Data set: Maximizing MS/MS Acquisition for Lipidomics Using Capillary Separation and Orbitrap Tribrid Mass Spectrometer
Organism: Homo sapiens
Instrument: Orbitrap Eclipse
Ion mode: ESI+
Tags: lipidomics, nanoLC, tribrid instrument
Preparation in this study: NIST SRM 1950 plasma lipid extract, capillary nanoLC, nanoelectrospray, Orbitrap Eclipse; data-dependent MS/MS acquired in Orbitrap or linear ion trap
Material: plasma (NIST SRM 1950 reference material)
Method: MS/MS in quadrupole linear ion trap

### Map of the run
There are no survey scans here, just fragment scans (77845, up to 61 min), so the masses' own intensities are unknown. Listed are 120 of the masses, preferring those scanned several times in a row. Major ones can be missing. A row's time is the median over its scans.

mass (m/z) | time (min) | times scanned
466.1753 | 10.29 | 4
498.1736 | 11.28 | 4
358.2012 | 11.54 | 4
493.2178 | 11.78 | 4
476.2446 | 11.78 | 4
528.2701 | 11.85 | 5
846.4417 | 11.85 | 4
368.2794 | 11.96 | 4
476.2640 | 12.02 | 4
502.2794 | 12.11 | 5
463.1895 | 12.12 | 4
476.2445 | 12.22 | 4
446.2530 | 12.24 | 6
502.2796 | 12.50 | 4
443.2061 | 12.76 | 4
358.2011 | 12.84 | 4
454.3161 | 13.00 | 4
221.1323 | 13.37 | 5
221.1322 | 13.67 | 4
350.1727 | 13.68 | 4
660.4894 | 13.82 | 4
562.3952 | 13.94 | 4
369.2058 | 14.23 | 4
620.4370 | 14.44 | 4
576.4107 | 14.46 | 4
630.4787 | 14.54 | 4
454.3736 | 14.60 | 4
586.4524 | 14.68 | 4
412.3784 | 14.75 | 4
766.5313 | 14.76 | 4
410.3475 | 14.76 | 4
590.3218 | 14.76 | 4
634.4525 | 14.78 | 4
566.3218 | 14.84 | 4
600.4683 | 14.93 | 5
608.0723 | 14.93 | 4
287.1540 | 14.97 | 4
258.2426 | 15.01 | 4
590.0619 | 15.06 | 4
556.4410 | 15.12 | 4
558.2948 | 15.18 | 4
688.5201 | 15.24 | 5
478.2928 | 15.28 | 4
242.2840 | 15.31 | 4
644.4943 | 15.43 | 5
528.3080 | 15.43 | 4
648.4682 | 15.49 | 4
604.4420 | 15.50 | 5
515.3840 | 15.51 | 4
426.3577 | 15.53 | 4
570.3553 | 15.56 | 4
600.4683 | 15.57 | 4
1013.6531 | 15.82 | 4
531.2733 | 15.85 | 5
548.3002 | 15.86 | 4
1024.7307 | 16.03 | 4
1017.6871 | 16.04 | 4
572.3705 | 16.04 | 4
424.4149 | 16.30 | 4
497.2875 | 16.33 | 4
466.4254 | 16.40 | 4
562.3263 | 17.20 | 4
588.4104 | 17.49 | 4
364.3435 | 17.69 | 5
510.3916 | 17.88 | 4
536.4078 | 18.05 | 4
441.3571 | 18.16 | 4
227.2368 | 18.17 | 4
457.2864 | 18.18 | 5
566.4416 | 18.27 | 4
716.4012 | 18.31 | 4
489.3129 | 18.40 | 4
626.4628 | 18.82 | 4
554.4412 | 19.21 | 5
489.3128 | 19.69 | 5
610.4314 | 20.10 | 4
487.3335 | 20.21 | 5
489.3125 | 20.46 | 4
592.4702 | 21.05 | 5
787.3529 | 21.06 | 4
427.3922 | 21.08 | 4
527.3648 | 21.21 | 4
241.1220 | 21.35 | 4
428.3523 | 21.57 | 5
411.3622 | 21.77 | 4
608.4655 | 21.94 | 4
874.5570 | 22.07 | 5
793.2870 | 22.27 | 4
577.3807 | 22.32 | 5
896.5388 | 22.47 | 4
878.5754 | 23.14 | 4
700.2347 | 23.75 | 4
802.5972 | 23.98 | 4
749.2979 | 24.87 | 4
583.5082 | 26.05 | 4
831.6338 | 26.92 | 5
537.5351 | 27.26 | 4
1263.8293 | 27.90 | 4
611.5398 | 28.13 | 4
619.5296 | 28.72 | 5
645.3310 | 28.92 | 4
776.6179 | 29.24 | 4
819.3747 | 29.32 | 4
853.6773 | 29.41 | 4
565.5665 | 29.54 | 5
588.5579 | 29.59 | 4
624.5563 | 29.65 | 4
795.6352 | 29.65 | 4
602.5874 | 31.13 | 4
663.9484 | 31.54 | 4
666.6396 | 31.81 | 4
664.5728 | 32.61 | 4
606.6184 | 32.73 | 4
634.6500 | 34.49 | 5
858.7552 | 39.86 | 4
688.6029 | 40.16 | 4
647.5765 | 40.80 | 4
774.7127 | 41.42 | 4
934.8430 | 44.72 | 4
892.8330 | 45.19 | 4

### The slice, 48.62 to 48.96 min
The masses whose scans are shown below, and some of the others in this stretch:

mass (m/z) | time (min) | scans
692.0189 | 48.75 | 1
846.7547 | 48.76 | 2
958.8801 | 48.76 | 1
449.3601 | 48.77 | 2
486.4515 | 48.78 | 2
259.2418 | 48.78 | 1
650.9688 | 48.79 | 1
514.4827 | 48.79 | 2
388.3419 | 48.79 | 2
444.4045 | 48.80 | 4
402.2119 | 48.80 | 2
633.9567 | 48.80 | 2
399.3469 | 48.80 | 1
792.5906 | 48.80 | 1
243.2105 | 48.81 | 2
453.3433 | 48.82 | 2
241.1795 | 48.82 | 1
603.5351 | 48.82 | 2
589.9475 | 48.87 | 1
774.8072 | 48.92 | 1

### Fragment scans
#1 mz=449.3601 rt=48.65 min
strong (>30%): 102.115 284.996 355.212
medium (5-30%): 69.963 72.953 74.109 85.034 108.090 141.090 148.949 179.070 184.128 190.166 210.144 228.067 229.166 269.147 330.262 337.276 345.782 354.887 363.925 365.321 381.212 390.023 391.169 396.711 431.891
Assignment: Composition C26H50NaO4+; not identified further. Another ion of the same compound would help confirm this. Some main peaks are unassigned, so the spectrum may be mixed.

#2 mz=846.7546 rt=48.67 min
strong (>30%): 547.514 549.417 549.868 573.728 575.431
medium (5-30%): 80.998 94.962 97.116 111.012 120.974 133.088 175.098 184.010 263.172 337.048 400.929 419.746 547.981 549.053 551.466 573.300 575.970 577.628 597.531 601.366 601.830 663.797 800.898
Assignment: Tentative composition C53H100NO6+. Some main peaks are unassigned, so the spectrum may be mixed.

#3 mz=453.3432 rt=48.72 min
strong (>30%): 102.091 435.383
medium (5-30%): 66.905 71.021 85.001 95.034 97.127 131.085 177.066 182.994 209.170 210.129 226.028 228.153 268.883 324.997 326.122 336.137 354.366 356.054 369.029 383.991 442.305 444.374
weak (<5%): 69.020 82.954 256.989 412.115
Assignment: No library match. No formula scored well.

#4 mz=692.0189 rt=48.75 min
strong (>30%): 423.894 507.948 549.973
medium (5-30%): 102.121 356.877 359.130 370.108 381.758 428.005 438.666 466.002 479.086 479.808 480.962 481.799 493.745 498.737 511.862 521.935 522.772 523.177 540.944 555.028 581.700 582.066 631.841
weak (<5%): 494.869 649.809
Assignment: Likely inorganic or metal-containing ion. Estimated probability 0.65.

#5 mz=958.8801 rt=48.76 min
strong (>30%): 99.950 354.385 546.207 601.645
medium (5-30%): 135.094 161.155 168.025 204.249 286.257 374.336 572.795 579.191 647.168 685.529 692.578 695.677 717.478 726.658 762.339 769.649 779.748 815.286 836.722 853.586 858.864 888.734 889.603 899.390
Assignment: Tentative composition C61H116NO6+. Some main peaks are unassigned, so the spectrum may be mixed.

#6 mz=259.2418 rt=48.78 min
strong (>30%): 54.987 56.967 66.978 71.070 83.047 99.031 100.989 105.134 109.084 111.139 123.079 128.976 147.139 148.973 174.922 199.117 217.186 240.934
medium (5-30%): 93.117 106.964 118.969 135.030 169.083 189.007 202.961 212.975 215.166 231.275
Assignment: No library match. No formula scored well.

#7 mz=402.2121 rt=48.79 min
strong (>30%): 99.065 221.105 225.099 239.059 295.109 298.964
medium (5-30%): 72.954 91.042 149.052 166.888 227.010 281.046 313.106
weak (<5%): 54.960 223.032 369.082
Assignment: Likely siloxane background ion. A better scan would help confirm this. Estimated probability 0.93.

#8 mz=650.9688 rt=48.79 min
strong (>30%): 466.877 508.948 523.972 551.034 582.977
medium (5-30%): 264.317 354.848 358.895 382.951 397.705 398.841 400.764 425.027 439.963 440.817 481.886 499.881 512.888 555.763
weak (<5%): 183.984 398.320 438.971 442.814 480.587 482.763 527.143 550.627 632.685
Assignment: Likely inorganic or metal-containing ion. Estimated probability 0.65.

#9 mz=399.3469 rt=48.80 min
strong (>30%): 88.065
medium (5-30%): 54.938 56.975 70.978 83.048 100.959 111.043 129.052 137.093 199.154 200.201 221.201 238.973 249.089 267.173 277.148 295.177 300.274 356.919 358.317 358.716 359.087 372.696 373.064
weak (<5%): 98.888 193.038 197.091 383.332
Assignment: Tentative composition C24H47O4+. Some main peaks are unassigned, so the spectrum may be mixed.

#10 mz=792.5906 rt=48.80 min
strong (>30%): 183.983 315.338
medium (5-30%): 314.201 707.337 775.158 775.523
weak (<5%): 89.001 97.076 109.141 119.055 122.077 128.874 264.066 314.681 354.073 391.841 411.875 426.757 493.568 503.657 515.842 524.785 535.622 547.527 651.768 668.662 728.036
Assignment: Tentative composition C46H83NO7P+. Some main peaks are unassigned, so the spectrum may be mixed.

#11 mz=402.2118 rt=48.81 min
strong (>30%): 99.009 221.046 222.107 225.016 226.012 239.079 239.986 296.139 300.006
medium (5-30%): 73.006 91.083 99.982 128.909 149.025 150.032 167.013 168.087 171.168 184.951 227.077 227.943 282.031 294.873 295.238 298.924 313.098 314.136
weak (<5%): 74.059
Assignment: Likely siloxane background ion. A better scan would help confirm this. Estimated probability 0.93.

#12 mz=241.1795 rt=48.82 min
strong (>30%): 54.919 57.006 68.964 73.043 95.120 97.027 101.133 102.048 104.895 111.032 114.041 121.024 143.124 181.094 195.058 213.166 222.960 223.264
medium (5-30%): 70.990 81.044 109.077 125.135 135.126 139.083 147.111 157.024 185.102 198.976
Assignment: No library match. No formula scored well.

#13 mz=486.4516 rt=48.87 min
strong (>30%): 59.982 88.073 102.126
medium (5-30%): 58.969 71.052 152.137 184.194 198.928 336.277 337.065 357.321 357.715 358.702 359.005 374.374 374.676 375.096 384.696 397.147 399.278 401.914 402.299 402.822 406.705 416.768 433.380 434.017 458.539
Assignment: Tentative composition C29H60NO4+. Some main peaks are unassigned, so the spectrum may be mixed.

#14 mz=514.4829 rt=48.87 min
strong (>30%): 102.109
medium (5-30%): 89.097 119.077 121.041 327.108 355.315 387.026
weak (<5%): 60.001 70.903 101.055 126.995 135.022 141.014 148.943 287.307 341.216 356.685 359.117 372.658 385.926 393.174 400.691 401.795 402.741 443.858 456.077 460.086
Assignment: Tentative composition C31H64NO4+. A better scan would help confirm this. Some main peaks are unassigned, so the spectrum may be mixed.

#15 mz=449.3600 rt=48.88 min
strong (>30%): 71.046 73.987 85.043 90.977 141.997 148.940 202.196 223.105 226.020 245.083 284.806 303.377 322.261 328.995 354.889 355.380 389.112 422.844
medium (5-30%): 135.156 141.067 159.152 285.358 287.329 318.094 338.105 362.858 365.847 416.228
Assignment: Composition C26H50NaO4+; not identified further. Another ion of the same compound would help confirm this. Some main peaks are unassigned, so the spectrum may be mixed.

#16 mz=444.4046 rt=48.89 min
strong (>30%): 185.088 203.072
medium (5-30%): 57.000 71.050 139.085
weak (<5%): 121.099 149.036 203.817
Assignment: Composition C26H54NO4+; not identified further. A better scan would help confirm this.

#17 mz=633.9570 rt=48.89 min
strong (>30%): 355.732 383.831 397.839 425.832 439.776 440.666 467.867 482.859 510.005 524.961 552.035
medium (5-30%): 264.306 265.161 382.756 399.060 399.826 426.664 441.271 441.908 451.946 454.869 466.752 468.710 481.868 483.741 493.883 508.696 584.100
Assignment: Likely inorganic or metal-containing ion. Estimated probability 0.65.

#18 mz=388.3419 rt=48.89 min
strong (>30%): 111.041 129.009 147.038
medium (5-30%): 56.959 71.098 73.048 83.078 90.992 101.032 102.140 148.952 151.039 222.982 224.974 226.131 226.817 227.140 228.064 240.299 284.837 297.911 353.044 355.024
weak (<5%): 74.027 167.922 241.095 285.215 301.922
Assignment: Tentative composition C22H46NO4+. Some main peaks are unassigned, so the spectrum may be mixed.

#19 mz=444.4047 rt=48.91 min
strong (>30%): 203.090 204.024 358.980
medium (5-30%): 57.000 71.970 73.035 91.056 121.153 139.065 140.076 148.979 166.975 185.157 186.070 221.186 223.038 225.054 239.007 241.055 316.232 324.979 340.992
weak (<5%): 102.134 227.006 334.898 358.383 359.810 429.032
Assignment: Tentative composition C26H54NO4+. Some main peaks are unassigned, so the spectrum may be mixed.

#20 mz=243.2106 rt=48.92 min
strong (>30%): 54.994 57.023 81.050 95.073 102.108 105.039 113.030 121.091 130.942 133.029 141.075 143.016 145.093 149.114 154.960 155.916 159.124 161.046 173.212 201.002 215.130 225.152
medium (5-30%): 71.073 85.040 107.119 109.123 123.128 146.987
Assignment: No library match. No formula scored well.

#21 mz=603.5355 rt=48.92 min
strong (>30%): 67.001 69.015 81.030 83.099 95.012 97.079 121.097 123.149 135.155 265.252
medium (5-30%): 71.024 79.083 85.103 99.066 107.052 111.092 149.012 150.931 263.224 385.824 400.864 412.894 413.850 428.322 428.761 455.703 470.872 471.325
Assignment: Likely formula C39H72O5 ([M+H-H2O]+, ion C39H71O4+).

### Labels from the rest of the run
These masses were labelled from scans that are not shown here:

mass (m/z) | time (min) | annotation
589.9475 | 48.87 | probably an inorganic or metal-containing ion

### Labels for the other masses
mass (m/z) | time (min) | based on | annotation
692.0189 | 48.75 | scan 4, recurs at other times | probably an inorganic or metal-containing ion (perhaps background, or a peak's tail)
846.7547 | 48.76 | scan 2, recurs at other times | tentatively C53H100NO6+ (the spectrum may be mixed) (perhaps background, or a peak's tail)
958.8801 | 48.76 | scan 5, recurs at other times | tentatively C61H116NO6+ (the spectrum may be mixed) (perhaps background, or a peak's tail)
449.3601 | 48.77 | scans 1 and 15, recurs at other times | probably C26H50NaO4+ (the spectrum may be mixed) (perhaps background, or a peak's tail)
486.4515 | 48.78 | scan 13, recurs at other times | tentatively C29H60NO4+ (the spectrum may be mixed) (perhaps background, or a peak's tail)
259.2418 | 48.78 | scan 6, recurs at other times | unknown (perhaps background, or a peak's tail)
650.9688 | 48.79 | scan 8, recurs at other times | probably an inorganic or metal-containing ion (perhaps background, or a peak's tail)
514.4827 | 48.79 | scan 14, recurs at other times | tentatively C31H64NO4+ (the spectrum may be mixed) (perhaps background, or a peak's tail)
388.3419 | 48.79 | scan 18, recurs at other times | tentatively C22H46NO4+ (the spectrum may be mixed) (perhaps background, or a peak's tail)
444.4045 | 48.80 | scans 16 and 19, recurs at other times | probably C26H54NO4+ (perhaps background, or a peak's tail)
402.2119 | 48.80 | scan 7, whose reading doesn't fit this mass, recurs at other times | unknown (perhaps background, or a peak's tail)
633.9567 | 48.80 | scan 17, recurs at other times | probably an inorganic or metal-containing ion (perhaps background, or a peak's tail)
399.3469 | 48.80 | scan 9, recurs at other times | tentatively C24H47O4+ (the spectrum may be mixed) (perhaps background, or a peak's tail)
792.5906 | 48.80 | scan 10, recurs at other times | tentatively C46H83NO7P+ (the spectrum may be mixed) (perhaps background, or a peak's tail)
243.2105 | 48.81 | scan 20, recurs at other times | unknown (perhaps background, or a peak's tail)
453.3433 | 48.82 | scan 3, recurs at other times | unknown (perhaps background, or a peak's tail)
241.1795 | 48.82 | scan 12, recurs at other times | unknown (perhaps background, or a peak's tail)
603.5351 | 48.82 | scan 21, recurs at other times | probably C39H72O5 [M+H-H2O]+ (perhaps background, or a peak's tail)
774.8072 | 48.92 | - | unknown